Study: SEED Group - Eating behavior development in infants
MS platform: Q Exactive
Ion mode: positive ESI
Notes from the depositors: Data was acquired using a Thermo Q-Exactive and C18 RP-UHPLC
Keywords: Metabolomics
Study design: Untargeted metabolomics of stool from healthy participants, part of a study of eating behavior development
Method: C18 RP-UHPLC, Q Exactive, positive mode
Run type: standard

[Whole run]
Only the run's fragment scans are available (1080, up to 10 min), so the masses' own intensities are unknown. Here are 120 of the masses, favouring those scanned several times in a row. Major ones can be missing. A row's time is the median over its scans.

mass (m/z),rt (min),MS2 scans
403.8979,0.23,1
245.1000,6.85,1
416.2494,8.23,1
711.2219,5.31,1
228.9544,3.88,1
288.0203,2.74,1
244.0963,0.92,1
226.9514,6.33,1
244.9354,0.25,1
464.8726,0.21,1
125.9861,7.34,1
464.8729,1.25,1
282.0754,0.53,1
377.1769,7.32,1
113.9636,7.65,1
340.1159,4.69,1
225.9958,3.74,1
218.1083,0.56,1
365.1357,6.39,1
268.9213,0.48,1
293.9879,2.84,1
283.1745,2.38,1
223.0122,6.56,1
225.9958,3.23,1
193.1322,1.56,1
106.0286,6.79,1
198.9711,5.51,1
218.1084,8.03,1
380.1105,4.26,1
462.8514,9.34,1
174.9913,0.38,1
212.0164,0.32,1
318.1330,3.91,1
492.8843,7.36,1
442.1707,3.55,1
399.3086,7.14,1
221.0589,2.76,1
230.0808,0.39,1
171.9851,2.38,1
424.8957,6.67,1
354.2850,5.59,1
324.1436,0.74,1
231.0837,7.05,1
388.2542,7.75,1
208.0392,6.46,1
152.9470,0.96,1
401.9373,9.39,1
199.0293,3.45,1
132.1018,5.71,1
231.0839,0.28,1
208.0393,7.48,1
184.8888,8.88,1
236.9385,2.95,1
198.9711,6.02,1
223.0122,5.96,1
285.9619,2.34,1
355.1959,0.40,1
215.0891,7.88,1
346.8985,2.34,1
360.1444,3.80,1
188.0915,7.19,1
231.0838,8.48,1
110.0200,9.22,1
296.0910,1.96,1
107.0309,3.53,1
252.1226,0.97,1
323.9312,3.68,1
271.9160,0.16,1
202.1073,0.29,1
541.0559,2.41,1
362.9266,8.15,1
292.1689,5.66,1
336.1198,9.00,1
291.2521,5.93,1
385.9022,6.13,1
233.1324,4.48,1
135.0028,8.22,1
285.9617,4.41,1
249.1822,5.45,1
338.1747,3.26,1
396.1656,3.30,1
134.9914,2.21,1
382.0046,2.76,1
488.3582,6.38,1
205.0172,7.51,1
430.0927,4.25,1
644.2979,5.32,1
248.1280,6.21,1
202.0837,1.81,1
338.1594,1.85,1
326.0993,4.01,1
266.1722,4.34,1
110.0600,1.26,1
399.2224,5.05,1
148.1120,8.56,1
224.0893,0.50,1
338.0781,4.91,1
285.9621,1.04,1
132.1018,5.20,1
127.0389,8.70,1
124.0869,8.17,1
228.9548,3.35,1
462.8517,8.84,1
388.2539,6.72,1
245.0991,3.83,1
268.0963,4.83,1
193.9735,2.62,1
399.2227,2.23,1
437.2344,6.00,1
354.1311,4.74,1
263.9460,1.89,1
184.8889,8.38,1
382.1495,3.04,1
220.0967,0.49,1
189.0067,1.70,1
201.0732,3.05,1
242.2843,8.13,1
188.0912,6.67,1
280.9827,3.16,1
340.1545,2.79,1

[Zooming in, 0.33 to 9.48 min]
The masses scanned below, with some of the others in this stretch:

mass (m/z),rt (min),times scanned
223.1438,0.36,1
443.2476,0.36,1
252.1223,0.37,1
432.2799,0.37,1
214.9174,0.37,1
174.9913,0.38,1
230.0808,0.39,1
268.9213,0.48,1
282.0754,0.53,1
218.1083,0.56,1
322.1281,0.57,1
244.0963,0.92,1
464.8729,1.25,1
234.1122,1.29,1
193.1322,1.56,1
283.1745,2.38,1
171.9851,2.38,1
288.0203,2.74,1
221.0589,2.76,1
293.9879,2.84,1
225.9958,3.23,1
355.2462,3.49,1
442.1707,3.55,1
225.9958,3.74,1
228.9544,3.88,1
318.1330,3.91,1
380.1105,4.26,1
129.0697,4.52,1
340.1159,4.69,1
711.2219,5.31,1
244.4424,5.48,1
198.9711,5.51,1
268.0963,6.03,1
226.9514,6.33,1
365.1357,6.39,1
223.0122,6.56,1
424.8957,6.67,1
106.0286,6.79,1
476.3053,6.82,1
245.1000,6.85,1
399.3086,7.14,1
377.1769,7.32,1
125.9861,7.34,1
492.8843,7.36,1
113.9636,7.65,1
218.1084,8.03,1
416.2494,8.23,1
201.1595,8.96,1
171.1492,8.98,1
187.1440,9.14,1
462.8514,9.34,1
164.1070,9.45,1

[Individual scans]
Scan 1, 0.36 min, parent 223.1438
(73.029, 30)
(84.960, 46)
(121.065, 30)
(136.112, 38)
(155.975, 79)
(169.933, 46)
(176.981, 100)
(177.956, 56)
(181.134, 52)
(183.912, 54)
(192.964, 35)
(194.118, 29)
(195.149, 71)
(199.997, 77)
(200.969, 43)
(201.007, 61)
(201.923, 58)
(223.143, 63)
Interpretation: Tentative composition C12H19N2O2+. This scan alone may not settle the call. Much of the strong signal is not assigned to this ion.

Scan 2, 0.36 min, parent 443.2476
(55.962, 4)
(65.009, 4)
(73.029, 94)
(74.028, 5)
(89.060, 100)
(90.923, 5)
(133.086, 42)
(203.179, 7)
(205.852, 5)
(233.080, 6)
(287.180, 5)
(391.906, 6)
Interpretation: Likely formula C19H38O11 ([M+H]+, ion C19H39O11+). (p = 0.75).
Assigned peaks: 233.080 C13H13O4+; 203.179 C15H23+; 133.086 C6H13O3+; 89.060 C4H9O2+; 73.029 C3H5O2+
Chance of each structure for C19H38O11 [M+H]+: O=COCCOCCOCCOCCOCCOCCOCCOCCOCCO (in silico) (0.17); O=C(O)CCOCCOCCOCCOCCOCCOCCOCCOCCO (0.05); other (0.78)

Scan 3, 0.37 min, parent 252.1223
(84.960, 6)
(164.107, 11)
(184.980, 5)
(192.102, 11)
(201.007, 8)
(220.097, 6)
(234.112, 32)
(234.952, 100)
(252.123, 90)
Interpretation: Tentative composition C13H18NO4+.

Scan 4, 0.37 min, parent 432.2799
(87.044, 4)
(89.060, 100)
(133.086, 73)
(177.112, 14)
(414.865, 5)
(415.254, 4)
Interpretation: [M+NH4]+ of C18H38O10, probably Nonaethylene glycol, OCCOCCOCCOCCOCCOCCOCCOCCOCCO. (p = 0.87).
Assigned peaks: 415.254 C18H39O10+ (NH3 lost); 177.112 C8H17O4+ (*CCOCCOCCOCCO); 133.086 C6H13O3+ (*CCOCCOCCO); 89.060 C4H9O2+ (*CCOCCO); 87.044 C4H7O2+
Chance of each structure for C18H38O10 [M+NH4]+: Nonaethylene glycol, OCCOCCOCCOCCOCCOCCOCCOCCOCCO (0.87); other (0.13)

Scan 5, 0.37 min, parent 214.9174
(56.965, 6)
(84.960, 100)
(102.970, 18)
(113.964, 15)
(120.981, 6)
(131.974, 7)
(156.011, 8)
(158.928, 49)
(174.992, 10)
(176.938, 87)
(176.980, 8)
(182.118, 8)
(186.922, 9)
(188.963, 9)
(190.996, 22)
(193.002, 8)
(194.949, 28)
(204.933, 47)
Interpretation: Likely inorganic or metal-containing ion. (p = 0.80)

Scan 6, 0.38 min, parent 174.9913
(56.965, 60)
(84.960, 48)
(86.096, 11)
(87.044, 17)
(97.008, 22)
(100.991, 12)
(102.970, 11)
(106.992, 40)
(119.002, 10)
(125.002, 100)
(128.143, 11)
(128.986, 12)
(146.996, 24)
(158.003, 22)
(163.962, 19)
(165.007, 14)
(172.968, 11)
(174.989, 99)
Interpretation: Reads as calcium adduct ion (CaC4H7O5+). (p = 0.75)

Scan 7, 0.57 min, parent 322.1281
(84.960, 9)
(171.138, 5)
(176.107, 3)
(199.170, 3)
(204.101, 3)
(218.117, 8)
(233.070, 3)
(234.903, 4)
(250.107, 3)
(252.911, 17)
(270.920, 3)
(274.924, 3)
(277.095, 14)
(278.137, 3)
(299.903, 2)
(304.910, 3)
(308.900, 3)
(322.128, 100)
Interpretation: By mass alone: 171.138 C10H19O2+.

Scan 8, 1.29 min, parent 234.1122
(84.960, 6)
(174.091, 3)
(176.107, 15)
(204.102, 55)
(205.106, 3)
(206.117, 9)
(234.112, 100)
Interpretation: Likely formula C13H15NO3 ([M+H]+, ion C13H16NO3+). (p = 0.75).
Assigned peaks: 234.112 C13H16NO3+ (precursor); 206.117 C12H16NO2+ (CO lost); 204.102 C12H14NO2+ (CH2O lost); 176.107 C11H14NO+ (C2H2O2 lost); 174.091 C11H12NO+ (C2H4O2 lost)

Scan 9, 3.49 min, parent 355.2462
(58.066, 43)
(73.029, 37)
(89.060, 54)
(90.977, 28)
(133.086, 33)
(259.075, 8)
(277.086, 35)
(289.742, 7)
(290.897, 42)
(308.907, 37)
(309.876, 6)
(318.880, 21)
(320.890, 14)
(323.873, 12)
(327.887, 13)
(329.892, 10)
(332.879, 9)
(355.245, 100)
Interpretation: By mass alone: 133.086 C6H13O3+, 89.060 C4H9O2+, 73.029 C3H5O2+, 58.066 C3H8N+.

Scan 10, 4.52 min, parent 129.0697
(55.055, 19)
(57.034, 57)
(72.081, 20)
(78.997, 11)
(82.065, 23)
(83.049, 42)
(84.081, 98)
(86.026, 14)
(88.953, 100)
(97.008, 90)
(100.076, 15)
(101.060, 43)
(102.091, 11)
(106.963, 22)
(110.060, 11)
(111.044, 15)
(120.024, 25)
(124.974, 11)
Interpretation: By mass alone: 55.055 C4H7+.

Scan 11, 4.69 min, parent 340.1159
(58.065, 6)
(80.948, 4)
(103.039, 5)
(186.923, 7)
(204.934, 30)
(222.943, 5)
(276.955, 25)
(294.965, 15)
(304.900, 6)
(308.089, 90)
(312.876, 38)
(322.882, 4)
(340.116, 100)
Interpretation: By mass alone: 103.039 C4H7O3+, 58.065 C3H8N+.

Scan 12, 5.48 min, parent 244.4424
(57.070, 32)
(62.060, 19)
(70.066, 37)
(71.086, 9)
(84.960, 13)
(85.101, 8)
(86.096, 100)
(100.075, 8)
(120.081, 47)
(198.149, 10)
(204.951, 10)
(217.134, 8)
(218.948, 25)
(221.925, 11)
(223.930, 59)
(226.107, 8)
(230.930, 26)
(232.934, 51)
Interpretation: Unassigned.

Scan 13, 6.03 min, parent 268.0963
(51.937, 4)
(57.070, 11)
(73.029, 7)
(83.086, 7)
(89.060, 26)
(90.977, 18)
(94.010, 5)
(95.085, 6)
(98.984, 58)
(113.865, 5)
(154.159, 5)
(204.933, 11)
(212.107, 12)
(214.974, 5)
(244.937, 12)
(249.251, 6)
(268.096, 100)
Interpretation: Tentative composition C16H14NO3+. This spectrum alone may not be enough to confirm it.

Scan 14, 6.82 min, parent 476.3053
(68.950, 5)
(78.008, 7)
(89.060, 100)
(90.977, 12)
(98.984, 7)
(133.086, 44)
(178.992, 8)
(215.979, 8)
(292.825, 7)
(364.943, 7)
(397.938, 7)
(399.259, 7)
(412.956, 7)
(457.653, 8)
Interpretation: [M+NH4]+ of C20H42O11, probably decaethylene glycol, OCCOCCOCCOCCOCCOCCOCCOCCOCCOCCO. (p = 0.81). Likely class: Organooxygen compounds.
Assigned peaks: 399.259 C18H39O9+ (*CCOCCOCCOCCOCCOCCOCCOCCOCCO); 133.086 C6H13O3+ (*CCOCCOCCO); 89.060 C4H9O2+ (*CCOCCO)
Chance of each structure for C20H42O11 [M+NH4]+: decaethylene glycol, OCCOCCOCCOCCOCCOCCOCCOCCOCCOCCO (0.81); COC(COCCOCCOCCOCCOCCOCCOCCOCCO)OC (0.07); other (0.12)

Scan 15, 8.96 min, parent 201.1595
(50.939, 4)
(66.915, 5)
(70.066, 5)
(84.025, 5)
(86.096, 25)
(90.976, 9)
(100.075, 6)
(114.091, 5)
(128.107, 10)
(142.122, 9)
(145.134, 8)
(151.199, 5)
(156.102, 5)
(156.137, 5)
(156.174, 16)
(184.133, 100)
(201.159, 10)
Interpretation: Likely formula C10H20N2O2 ([M+H]+, ion C10H21N2O2+). (p = 0.78).
Assigned peaks: 201.159 C10H21N2O2+ (precursor); 184.133 C10H18NO2+ (NH3 lost); 156.137 C9H18NO+ (CH3NO lost); 156.102 C8H14NO2+ (C2H7N lost); 145.134 C7H17N2O+ (C3H4O lost); 142.122 C8H16NO+ (C2H5NO lost); 128.107 C7H14NO+ (C3H7NO lost); 114.091 C6H12NO+ (C4H9NO lost); 100.075 C5H10NO+; 86.096 C5H12N+; 70.066 C4H8N+

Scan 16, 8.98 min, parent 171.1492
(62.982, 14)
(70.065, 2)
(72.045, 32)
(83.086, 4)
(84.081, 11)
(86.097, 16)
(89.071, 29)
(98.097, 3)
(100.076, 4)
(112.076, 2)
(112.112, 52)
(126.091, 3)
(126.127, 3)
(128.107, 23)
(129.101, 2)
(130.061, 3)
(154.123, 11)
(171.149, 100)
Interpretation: Likely formula C9H18N2O ([M+H]+, ion C9H19N2O+). (p = 0.84).
Assigned peaks: 171.149 C9H19N2O+ (precursor); 154.123 C9H16NO+ (NH3 lost); 129.101 C6H13N2O+ (C3H6 lost); 128.107 C7H14NO+ (C2H5N lost); 126.127 C8H16N+ (CH3NO lost); 126.091 C7H12NO+ (C2H7N lost); 112.112 C7H14N+ (C2H5NO lost); 112.076 C6H10NO+ (C3H9N lost); 100.076 C5H10NO+ (C4H9N lost); 98.097 C6H12N+ (C3H7NO lost); 89.071 C3H9N2O+ (C6H10 lost); 86.097 C5H12N+ (C4H7NO lost); 84.081 C5H10N+ (C4H9NO lost); 83.086 C6H11+ (C3H8N2O lost); 72.045 C3H6NO+ (C6H13N lost); 70.065 C4H8N+

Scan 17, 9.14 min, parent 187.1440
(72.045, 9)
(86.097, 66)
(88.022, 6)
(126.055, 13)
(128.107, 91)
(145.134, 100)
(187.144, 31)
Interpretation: N-(5-acetamidopentyl)acetamide, CC(=O)NCCCCCNC(C)=O or a close isomer (C9H18N2O2, [M+H]+). (p = 0.98). Likely class: Carboxylic acids and derivatives.
Assigned peaks: 187.144 C9H19N2O2+ (precursor); 145.134 C7H17N2O+ (C2H2O lost); 128.107 C7H14NO+ (C2H5NO lost); 86.097 C5H12N+; 72.045 C3H6NO+
Chance of each structure for C9H18N2O2 [M+H]+: N-(5-acetamidopentyl)acetamide, CC(=O)NCCCCCNC(C)=O (0.49); other (0.51)

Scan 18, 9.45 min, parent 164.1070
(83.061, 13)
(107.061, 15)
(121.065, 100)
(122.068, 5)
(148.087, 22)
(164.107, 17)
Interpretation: The ion is C10H14NO+. (p = 0.95).
Assigned peaks: 164.107 C10H14NO+ (precursor); 121.065 C8H9O+ (C2H5N lost)

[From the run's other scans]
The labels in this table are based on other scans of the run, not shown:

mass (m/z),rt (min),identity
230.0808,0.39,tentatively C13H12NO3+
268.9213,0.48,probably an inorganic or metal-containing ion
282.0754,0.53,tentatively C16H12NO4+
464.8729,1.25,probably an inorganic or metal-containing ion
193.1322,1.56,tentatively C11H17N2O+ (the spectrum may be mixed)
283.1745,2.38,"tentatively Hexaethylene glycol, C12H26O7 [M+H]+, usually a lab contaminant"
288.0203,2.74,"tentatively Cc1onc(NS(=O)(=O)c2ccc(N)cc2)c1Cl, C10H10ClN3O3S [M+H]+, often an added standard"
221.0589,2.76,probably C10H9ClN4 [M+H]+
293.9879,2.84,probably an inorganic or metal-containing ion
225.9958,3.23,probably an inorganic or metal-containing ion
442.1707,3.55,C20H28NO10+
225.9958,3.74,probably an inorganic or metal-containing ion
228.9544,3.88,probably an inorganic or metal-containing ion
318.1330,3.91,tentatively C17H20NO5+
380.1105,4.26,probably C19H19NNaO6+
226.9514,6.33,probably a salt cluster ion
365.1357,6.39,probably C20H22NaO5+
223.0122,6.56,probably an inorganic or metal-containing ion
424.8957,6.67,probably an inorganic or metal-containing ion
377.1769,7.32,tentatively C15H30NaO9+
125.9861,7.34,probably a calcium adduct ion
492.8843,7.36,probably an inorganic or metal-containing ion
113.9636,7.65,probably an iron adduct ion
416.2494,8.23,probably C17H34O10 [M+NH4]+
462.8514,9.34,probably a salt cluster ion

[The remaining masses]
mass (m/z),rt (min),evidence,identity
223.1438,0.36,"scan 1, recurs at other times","tentatively C12H19N2O2+ (the spectrum may be mixed) (perhaps background, or a peak's tail)"
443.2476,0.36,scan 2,probably C19H38O11 [M+H]+
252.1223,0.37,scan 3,tentatively C13H18NO4+
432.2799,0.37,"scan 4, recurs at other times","likely Nonaethylene glycol, C18H38O10 [M+NH4]+, usually a lab contaminant (perhaps background, or a peak's tail)"
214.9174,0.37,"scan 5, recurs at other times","probably an inorganic or metal-containing ion (perhaps background, or a peak's tail)"
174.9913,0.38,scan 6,probably a calcium adduct ion
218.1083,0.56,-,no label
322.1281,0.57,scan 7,no label
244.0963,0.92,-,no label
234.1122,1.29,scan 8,probably C13H15NO3 [M+H]+
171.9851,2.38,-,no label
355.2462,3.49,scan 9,no label
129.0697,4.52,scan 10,no label
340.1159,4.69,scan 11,no label
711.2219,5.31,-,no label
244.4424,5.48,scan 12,no label
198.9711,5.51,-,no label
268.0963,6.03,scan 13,tentatively C16H14NO3+
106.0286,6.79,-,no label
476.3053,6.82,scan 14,"likely decaethylene glycol, C20H42O11 [M+NH4]+, usually a lab contaminant"
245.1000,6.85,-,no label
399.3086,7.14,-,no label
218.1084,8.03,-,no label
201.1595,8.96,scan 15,probably C10H20N2O2 [M+H]+
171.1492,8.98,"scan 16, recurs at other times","probably C9H18N2O [M+H]+ (perhaps background, or a peak's tail)"
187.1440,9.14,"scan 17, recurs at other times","N-(5-acetamidopentyl)acetamide or an isomer, C9H18N2O2 [M+H]+ (perhaps background, or a peak's tail)"
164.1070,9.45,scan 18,C10H14NO+